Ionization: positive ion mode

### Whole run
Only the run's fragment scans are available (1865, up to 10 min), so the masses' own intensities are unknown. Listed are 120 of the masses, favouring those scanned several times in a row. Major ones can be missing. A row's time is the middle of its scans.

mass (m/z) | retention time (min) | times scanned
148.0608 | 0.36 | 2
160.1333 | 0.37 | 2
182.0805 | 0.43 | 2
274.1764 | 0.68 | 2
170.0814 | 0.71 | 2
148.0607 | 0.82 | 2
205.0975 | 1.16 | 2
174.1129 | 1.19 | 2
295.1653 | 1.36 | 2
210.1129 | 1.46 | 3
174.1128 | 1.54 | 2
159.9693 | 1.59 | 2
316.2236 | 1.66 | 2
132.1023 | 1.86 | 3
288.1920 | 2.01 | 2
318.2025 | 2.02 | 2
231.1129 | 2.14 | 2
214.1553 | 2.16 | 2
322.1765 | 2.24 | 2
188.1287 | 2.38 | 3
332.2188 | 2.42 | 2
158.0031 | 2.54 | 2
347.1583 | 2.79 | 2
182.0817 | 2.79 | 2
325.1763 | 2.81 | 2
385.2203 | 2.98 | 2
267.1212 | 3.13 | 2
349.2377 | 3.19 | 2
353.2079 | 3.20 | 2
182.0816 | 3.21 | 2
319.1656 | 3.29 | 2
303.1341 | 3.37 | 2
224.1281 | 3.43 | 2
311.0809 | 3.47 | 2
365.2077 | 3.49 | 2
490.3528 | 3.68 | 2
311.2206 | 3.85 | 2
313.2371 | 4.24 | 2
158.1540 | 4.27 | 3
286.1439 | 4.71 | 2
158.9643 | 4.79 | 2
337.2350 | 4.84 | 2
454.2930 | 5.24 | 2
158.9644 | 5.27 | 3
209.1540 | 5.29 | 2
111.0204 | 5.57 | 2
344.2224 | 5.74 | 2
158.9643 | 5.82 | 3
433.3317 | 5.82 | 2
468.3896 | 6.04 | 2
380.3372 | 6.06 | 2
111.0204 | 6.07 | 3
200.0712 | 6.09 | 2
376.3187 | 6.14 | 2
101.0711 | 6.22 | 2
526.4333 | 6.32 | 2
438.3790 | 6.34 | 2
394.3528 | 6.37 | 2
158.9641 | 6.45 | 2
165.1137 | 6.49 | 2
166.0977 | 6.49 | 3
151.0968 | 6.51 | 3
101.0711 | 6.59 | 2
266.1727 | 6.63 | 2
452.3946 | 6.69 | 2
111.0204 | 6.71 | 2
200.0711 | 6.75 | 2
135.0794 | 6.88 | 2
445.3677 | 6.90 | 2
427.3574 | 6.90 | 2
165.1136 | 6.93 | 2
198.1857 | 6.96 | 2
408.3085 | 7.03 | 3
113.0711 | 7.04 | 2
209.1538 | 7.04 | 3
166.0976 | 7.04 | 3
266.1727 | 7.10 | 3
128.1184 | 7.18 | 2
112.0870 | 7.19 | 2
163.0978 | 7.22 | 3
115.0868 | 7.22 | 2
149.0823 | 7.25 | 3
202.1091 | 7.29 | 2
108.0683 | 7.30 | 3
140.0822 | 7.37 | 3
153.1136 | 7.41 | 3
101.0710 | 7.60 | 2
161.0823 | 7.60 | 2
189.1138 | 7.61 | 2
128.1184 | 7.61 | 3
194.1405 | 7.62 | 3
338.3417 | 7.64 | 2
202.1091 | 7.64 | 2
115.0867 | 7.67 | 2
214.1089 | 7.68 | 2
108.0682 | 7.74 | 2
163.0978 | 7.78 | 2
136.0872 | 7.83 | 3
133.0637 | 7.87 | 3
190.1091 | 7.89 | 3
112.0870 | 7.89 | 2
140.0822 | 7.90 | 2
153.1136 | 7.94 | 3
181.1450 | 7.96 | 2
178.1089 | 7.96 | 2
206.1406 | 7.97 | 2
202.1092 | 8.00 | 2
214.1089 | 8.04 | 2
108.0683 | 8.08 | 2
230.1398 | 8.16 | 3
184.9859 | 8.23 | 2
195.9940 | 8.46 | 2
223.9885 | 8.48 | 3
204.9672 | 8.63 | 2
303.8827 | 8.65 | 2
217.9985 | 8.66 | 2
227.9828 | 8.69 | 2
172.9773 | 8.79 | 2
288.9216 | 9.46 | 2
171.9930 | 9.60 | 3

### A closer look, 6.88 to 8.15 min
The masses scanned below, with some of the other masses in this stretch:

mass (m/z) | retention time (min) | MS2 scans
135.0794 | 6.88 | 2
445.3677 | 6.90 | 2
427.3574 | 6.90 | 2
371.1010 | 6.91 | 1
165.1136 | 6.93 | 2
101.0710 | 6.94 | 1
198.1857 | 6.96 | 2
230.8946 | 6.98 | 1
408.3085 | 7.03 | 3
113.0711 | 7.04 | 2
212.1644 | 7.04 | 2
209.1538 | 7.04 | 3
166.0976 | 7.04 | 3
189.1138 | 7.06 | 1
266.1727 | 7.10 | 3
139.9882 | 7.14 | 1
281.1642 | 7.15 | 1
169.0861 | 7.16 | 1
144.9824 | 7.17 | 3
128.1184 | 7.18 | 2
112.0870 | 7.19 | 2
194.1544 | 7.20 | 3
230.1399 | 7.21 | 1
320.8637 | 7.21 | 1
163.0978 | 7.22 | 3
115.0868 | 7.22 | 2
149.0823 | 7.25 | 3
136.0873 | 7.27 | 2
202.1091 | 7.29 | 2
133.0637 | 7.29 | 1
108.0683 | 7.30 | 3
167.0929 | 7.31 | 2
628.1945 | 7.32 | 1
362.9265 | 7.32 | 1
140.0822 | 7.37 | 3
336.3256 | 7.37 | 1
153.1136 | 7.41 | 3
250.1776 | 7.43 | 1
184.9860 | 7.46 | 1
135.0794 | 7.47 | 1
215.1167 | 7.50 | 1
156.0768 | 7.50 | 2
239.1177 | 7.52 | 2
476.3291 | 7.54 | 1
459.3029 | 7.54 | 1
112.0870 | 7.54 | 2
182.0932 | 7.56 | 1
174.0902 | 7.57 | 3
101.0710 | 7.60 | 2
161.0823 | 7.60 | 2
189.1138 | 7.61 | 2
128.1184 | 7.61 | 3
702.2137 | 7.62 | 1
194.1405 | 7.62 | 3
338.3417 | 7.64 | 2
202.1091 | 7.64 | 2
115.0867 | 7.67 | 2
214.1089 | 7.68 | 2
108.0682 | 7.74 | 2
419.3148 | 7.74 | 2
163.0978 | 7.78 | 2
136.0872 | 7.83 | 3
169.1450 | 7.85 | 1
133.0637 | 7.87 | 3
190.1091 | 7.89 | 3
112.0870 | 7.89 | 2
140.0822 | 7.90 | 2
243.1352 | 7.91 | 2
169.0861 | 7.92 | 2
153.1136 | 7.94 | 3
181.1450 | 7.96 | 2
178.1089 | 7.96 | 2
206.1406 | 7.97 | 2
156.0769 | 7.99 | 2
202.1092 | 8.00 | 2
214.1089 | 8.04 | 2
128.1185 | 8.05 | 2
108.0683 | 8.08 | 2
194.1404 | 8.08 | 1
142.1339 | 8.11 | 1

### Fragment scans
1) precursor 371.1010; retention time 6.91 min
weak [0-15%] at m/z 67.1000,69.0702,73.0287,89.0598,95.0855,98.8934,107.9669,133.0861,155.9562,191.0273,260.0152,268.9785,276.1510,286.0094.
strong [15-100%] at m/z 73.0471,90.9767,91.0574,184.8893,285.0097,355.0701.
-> Small ions: 133.0861 C6H13O3+, 95.0855 C7H11+, 89.0598 C4H9O2+, 73.0287 C3H5O2+, 69.0702 C5H9+.

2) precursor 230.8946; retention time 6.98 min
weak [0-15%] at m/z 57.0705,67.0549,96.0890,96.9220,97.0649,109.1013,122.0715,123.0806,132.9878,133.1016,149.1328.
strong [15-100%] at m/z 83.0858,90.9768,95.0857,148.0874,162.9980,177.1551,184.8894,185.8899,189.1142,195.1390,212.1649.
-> Losses from the precursor: CH2O2 to 184.8894.

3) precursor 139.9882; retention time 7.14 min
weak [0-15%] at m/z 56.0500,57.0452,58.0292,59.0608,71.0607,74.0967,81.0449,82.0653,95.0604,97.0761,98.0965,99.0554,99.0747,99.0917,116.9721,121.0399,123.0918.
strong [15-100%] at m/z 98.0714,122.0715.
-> No confident match or formula.

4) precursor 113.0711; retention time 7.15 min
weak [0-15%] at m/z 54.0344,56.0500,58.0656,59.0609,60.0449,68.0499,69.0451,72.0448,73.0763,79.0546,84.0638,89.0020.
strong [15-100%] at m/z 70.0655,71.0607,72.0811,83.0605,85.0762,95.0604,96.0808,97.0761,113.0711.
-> C5H9N2O+; most likely C5H8N2O as [M+H]+. No structure assigned.
Assigned peaks: 113.0711 precursor; 95.0604 C5H7N2+ (loss of H2O); 85.0762 C4H9N2+ (loss of CO); 83.0605 C4H7N2+ (loss of CH2O); 72.0448 C3H6NO+ (loss of C2H3N); 71.0607 C3H7N2+ (loss of C2H2O); 70.0655 C4H8N+ (loss of HNCO); 69.0451 C3H5N2+ (loss of C2H4O); 68.0499 C4H6N+ (loss of CH3NO); 60.0449 C2H6NO+ (loss of C3H3N); 59.0609 C2H7N2+ (loss of C3H2O); 58.0656 C3H8N+ (loss of C2HNO); 56.0500 C3H6N+ (loss of C2H3NO); 54.0344 C3H4N+ (loss of C2H5NO)

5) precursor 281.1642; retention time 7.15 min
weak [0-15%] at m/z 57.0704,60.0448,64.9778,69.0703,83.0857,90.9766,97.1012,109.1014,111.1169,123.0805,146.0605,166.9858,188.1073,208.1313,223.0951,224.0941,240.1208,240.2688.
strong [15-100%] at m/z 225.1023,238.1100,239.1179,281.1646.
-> Best ion formula, uncertain: C18H21N2O+. A better scan would help confirm this.
Assigned peaks: 281.1646 precursor; 239.1179 C15H15N2O+ (loss of C3H6); 238.1100 C15H14N2O+•; 225.1023 C14H13N2O+ (loss of C4H8); 224.0941 C14H12N2O+•; 188.1073 C12H14NO+ (loss of C6H7N); 146.0605 C9H8NO+; 123.0805 C8H11O+; 111.1169 C8H15+; 109.1014 C8H13+; 97.1012 C7H13+; 83.0857 C6H11+; 69.0703 C5H9+; 60.0448 C2H6NO+; 57.0704 C4H9+

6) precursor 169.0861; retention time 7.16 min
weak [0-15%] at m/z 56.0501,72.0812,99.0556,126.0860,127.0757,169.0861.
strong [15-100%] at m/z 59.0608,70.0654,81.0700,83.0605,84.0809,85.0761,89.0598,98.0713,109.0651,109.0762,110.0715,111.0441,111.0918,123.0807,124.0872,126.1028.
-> Losses from the precursor: C2H2O to 127.0757, CH2O2 to 123.0807, C2H4O2 to 109.0651. Small ions: 127.0757 C7H11O2+, 124.0872 C6H10N3+, 123.0807 C8H11O+, 111.0918 C6H11N2+, 111.0441 C6H7O2+, 110.0715 C5H8N3+, 109.0762 C6H9N2+, 109.0651 C7H9O+, 99.0556 C4H7N2O+, 98.0713 C4H8N3+, 89.0598 C4H9O2+, 81.0700 C6H9+, 59.0608 C2H7N2+.

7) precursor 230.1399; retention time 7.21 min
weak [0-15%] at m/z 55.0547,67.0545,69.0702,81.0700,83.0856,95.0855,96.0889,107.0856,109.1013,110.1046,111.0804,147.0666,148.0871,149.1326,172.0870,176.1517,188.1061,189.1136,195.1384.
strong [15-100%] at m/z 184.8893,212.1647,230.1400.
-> Best ion formula, uncertain: C12H16N5+. The call may need more than this one scan.

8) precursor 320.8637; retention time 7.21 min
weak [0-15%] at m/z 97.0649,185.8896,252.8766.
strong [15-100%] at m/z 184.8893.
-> Reads as inorganic or metal-containing ion.

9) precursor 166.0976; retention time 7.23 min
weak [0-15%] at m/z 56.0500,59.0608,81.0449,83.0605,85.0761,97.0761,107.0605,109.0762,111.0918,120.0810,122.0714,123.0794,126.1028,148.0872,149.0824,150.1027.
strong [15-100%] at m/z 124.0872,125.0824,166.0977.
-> C8H12N3O+; most likely C8H11N3O as [M+H]+. No structure assigned.

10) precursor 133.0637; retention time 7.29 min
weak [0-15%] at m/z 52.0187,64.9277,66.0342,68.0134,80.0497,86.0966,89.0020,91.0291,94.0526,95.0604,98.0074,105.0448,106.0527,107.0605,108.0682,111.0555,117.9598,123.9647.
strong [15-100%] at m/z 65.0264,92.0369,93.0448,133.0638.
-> Losses from the precursor: HCN to 106.0527. Small ions: 105.0448 C6H5N2+, 93.0448 C5H5N2+, 91.0291 C5H3N2+, 86.0966 C5H12N+, 66.0342 C4H4N+.

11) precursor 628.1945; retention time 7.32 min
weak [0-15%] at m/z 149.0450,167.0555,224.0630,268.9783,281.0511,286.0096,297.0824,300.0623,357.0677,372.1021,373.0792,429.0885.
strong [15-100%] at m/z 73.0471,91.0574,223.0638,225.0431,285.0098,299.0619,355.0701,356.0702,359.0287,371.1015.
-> Reads as siloxane background ion.

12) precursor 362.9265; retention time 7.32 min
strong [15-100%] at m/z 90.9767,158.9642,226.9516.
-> Reads as salt cluster ion.

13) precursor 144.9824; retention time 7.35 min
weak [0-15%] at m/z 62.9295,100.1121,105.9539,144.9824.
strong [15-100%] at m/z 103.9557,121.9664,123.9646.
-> Reads as inorganic or metal-containing ion.

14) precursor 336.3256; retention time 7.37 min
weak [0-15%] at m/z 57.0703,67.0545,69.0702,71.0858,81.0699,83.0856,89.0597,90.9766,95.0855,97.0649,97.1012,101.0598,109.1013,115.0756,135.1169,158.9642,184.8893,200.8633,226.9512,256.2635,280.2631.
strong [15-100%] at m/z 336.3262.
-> Best ion formula, uncertain: C22H42NO+. A better scan would help confirm this.
Assigned peaks: 336.3262 precursor; 280.2631 C18H34NO+ (loss of C4H8); 256.2635 C16H34NO+ (loss of C6H8); 135.1169 C10H15+; 109.1013 C8H13+; 97.1012 C7H13+; 97.0649 C6H9O+; 95.0855 C7H11+; 83.0856 C6H11+; 81.0699 C6H9+; 71.0858 C5H11+; 69.0702 C5H9+; 67.0545 C5H7+; 57.0703 C4H9+

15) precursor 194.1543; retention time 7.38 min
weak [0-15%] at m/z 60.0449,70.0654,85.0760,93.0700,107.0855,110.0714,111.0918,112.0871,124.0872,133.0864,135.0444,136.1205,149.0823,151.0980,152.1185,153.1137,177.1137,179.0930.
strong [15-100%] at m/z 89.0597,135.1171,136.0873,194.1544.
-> Ion formula C12H20NO+; adduct and structure open. Another ion of the same compound would help confirm this.

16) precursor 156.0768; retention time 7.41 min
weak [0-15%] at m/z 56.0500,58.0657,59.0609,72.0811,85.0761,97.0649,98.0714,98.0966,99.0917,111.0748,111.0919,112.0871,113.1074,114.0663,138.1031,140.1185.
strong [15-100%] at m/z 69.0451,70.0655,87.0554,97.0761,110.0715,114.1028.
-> Tentatively histidine, NC(Cc1c[nH]cn1)C(=O)O (C6H9N3O2, [M+H]+).
Structure candidates for C6H9N3O2 [M+H]+, most likely first: histidine, NC(Cc1c[nH]cn1)C(=O)O (0.63); something else (0.37)
Assigned peaks: 114.0663 C4H8N3O+ (loss of C2H2O); 112.0871 C5H10N3+ (loss of CO2); 110.0715 C5H8N3+ (loss of CH2O2); 98.0714 C4H8N3+ (loss of C2H2O2); 97.0761 C5H9N2+ (loss of CHNO2); 87.0554 C3H7N2O+ (loss of C3H3NO); 85.0761 C4H9N2+ (loss of C2HNO2); 72.0811 C4H10N+ (loss of C2N2O2); 70.0655 C4H8N+ (loss of C2H2N2O2); 69.0451 C3H5N2+ (loss of C3H5NO2); 59.0609 C2H7N2+ (loss of C4H3NO2); 58.0657 C3H8N+ (loss of C3H2N2O2); 56.0500 C3H6N+

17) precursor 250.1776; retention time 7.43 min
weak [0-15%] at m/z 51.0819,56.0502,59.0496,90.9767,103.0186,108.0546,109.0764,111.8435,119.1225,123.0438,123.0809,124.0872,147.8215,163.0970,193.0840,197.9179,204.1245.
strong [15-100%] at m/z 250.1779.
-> Ion formula C13H25NNaO2+; adduct and structure open. Another ion of the same compound would help confirm this.

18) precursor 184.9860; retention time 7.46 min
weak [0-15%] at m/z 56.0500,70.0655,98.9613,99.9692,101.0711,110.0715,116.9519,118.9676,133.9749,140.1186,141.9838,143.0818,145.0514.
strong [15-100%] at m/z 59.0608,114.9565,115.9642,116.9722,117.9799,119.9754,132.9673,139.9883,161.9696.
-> Reads as inorganic or metal-containing ion. A better scan would help confirm this.

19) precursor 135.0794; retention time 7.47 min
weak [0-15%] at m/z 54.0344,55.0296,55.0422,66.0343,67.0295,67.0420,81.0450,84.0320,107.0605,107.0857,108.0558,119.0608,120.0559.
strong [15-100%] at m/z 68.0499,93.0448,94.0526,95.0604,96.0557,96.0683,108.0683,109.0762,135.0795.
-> Losses from the precursor: HCN to 108.0683. Small ions: 120.0559 C6H6N3+, 108.0558 C5H6N3+, 107.0605 C6H7N2+, 96.0557 C4H6N3+, 95.0604 C5H7N2+, 93.0448 C5H5N2+, 81.0450 C4H5N2+, 68.0499 C4H6N+.

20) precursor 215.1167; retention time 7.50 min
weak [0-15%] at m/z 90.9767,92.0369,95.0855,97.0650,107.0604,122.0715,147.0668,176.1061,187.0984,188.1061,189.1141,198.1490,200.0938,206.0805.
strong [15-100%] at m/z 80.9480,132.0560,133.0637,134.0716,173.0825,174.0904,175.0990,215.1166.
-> Losses from the precursor: HCN to 188.1061. Small ions: 173.0825 C9H9N4+, 147.0668 C7H7N4+, 107.0604 C6H7N2+, 97.0650 C6H9O+, 95.0855 C7H11+.

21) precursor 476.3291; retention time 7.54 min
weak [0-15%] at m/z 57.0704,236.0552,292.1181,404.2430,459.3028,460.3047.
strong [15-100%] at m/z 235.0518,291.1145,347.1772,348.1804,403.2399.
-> Tentatively bis(2,4-ditert-butylphenyl) hydrogen phosphite, CC(C)(C)c1ccc(OP(O)Oc2ccc(C(C)(C)C)cc2C(C)(C)C)c(C(C)(C)C)c1 (C28H43O3P, [M+NH4]+). Class: Benzene and substituted derivatives.
Structure candidates for C28H43O3P [M+NH4]+, most likely first: bis(2,4-ditert-butylphenyl) hydrogen phosphite, CC(C)(C)c1ccc(OP(O)Oc2ccc(C(C)(C)C)cc2C(C)(C)C)c(C(C)(C)C)c1 (0.59); something else (0.41)
Assigned peaks: 459.3028 C28H44O3P+ (loss of NH3); 403.2399 C24H36O3P+ (loss of C4H11N); 347.1772 C20H28O3P+; 291.1145 C16H20O3P+; 235.0518 C12H12O3P+; 57.0704 C4H9+

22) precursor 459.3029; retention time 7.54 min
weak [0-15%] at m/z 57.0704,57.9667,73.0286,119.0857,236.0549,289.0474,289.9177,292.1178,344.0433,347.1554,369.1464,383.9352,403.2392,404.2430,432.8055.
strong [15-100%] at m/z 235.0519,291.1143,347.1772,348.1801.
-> Elutes with scan 21, and the two masses fit one molecule, C28H43O3P, as [M+NH4]+ there and [M+H]+ here. So this ion is probably C28H44O3P+.
Structure candidates for C28H43O3P [M+H]+, most likely first: bis(2,4-ditert-butylphenyl) hydrogen phosphite, CC(C)(C)c1ccc(OP(O)Oc2ccc(C(C)(C)C)cc2C(C)(C)C)c(C(C)(C)C)c1 (0.49); bis(3,5-ditert-butylphenyl) hydrogen phosphite, CC(C)(C)c1cc(OP(O)Oc2cc(C(C)(C)C)cc(C(C)(C)C)c2)cc(C(C)(C)C)c1 (0.03); bis(3,4-ditert-butylphenyl) hydrogen phosphite, CC(C)(C)c1ccc(OP(O)Oc2ccc(C(C)(C)C)c(C(C)(C)C)c2)cc1C(C)(C)C (0.03); something else (0.45)
Assigned peaks: 403.2392 C24H36O3P+ (loss of C4H8); 347.1772 C20H28O3P+; 291.1143 C16H20O3P+; 235.0519 C12H12O3P+; 119.0857 C9H11+; 57.0704 C4H9+

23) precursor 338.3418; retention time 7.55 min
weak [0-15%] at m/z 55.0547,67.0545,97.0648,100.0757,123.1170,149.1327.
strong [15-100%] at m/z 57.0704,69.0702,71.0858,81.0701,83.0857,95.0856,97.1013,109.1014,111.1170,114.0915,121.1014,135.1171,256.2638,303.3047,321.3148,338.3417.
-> C22H44NO+; most likely C22H43NO as [M+H]+. No structure assigned. Class: Fatty Acyls.
Assigned peaks: 338.3417 precursor; 321.3148 C22H41O+ (loss of NH3); 303.3047 C22H39+ (loss of H2O + NH3); 256.2638 C16H34NO+ (loss of C6H10); 149.1327 C11H17+; 135.1171 C10H15+; 123.1170 C9H15+; 121.1014 C9H13+; 114.0915 C6H12NO+; 111.1170 C8H15+; 109.1014 C8H13+; 100.0757 C5H10NO+; 97.1013 C7H13+; 97.0648 C6H9O+; 95.0856 C7H11+; 83.0857 C6H11+; 81.0701 C6H9+; 71.0858 C5H11+; 69.0702 C5H9+; 67.0545 C5H7+; 57.0704 C4H9+; 55.0547 C4H7+

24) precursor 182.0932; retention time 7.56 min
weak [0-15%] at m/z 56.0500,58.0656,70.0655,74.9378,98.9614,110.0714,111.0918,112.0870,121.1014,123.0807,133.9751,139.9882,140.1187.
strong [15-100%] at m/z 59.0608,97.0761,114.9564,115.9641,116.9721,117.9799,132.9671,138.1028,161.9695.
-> Losses from the precursor: CO2 to 138.1028. Small ions: 138.1028 C7H12N3+, 123.0807 C8H11O+, 121.1014 C9H13+, 112.0870 C5H10N3+, 111.0918 C6H11N2+, 110.0714 C5H8N3+, 97.0761 C5H9N2+, 70.0655 C4H8N+, 59.0608 C2H7N2+, 58.0656 C3H8N+, 56.0500 C3H6N+.

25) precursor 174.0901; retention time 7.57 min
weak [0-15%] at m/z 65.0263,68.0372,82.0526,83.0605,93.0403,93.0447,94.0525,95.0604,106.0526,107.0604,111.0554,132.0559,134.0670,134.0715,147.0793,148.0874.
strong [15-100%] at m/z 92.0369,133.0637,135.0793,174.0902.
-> Losses from the precursor: HCN to 147.0793. Small ions: 134.0715 C7H8N3+, 132.0559 C7H6N3+.

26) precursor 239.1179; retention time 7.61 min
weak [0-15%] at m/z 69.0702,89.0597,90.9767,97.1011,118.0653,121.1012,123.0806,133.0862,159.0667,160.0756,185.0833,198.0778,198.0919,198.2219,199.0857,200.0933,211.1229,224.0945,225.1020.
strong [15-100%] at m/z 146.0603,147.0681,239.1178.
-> C15H15N2O+; most likely C15H14N2O as [M+H]+. No structure assigned. A better scan would help confirm this.
Assigned peaks: 239.1178 precursor; 225.1020 C14H13N2O+ (loss of CH2); 224.0945 C14H12N2O+•; 211.1229 C14H15N2+ (loss of CO); 198.0919 C13H12NO+ (loss of C2H3N); 185.0833 C12H11NO+•; 160.0756 C10H10NO+ (loss of C5H5N); 147.0681 C9H9NO+•; 146.0603 C9H8NO+ (loss of C6H7N); 123.0806 C8H11O+; 118.0653 C8H8N+; 69.0702 C5H9+

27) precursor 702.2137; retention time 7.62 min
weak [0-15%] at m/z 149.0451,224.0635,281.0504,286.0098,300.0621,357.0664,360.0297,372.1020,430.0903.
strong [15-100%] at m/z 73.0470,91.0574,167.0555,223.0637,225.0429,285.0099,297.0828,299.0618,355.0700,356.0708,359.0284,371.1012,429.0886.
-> Reads as siloxane background ion.

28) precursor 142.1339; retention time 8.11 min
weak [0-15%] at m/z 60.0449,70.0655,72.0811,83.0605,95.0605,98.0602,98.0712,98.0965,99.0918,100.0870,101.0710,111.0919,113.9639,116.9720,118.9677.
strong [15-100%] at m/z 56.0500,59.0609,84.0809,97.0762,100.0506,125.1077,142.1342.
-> Ion formula C7H16N3+; adduct and structure open.

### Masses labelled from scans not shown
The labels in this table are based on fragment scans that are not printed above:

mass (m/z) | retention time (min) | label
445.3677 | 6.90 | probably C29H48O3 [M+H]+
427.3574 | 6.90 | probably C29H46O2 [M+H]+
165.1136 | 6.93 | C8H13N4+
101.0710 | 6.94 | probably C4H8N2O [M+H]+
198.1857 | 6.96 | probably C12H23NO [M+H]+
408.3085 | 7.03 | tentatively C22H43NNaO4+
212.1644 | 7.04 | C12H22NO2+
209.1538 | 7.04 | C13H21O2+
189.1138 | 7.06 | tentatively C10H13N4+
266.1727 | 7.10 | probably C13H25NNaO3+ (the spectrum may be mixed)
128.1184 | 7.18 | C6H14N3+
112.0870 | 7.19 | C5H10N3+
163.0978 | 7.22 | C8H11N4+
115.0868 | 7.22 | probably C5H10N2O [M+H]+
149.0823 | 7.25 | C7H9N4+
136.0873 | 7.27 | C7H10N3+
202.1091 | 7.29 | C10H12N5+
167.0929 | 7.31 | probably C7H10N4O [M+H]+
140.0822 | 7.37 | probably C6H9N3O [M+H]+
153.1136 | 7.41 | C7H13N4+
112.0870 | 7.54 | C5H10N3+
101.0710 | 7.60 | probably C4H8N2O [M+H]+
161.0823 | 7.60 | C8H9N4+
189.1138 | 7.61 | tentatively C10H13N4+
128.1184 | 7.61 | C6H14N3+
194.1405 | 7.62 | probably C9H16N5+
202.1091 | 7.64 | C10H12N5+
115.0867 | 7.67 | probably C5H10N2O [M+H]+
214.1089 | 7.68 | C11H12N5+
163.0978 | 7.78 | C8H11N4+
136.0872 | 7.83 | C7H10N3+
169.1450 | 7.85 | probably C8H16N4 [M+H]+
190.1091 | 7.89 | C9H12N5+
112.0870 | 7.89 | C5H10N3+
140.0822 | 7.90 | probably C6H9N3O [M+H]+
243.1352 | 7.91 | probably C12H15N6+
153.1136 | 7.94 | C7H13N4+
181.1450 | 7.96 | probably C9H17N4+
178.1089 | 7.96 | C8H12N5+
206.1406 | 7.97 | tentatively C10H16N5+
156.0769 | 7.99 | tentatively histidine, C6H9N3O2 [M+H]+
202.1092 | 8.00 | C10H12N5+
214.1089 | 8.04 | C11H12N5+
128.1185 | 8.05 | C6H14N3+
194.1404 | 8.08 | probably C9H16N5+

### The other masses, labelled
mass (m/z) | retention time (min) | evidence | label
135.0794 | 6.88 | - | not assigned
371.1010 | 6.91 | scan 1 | not assigned
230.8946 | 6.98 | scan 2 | not assigned
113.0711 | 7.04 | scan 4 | probably C5H8N2O [M+H]+
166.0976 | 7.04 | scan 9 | probably C8H11N3O [M+H]+
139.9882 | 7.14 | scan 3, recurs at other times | not assigned (perhaps background, or a peak's tail)
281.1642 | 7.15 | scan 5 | tentatively C18H21N2O+
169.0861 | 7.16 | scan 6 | not assigned
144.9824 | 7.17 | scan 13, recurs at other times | probably an inorganic or metal-containing ion (perhaps background, or a peak's tail)
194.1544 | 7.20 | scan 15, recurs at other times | probably C12H20NO+ (perhaps background, or a peak's tail)
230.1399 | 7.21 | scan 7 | tentatively C12H16N5+
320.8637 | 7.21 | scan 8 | probably an inorganic or metal-containing ion
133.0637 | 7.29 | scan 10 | not assigned
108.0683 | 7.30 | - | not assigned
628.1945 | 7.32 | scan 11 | probably a siloxane background ion
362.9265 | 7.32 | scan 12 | probably a salt cluster ion
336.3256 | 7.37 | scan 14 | tentatively C22H42NO+
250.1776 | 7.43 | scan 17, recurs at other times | probably C13H25NNaO2+ (perhaps background, or a peak's tail)
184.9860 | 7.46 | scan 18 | probably an inorganic or metal-containing ion
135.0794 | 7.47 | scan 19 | not assigned
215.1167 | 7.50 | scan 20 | not assigned
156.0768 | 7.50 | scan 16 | tentatively histidine, C6H9N3O2 [M+H]+
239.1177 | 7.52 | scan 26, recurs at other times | probably C15H14N2O [M+H]+ (perhaps background, or a peak's tail)
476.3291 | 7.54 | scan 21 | tentatively bis(2,4-ditert-butylphenyl) hydrogen phosphite, C28H43O3P [M+NH4]+, usually a lab contaminant
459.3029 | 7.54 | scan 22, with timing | probably [M+H]+ of the molecule that gives 476.3291 (C28H43O3P), usually a lab contaminant
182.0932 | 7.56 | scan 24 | not assigned
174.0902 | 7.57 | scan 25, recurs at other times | not assigned (perhaps background, or a peak's tail)
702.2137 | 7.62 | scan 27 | probably a siloxane background ion
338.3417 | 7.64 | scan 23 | probably C22H43NO [M+H]+
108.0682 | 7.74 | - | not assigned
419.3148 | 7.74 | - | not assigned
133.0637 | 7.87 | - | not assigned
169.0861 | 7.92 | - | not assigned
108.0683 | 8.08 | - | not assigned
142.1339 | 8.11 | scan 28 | probably C7H16N3+

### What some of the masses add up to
- At 7.54 min, 2 masses probably come from one molecule, tentatively bis(2,4-ditert-butylphenyl) hydrogen phosphite (C28H43O3P), usually a lab contaminant: 476.3291 [M+NH4]+ and 459.3029 [M+H]+.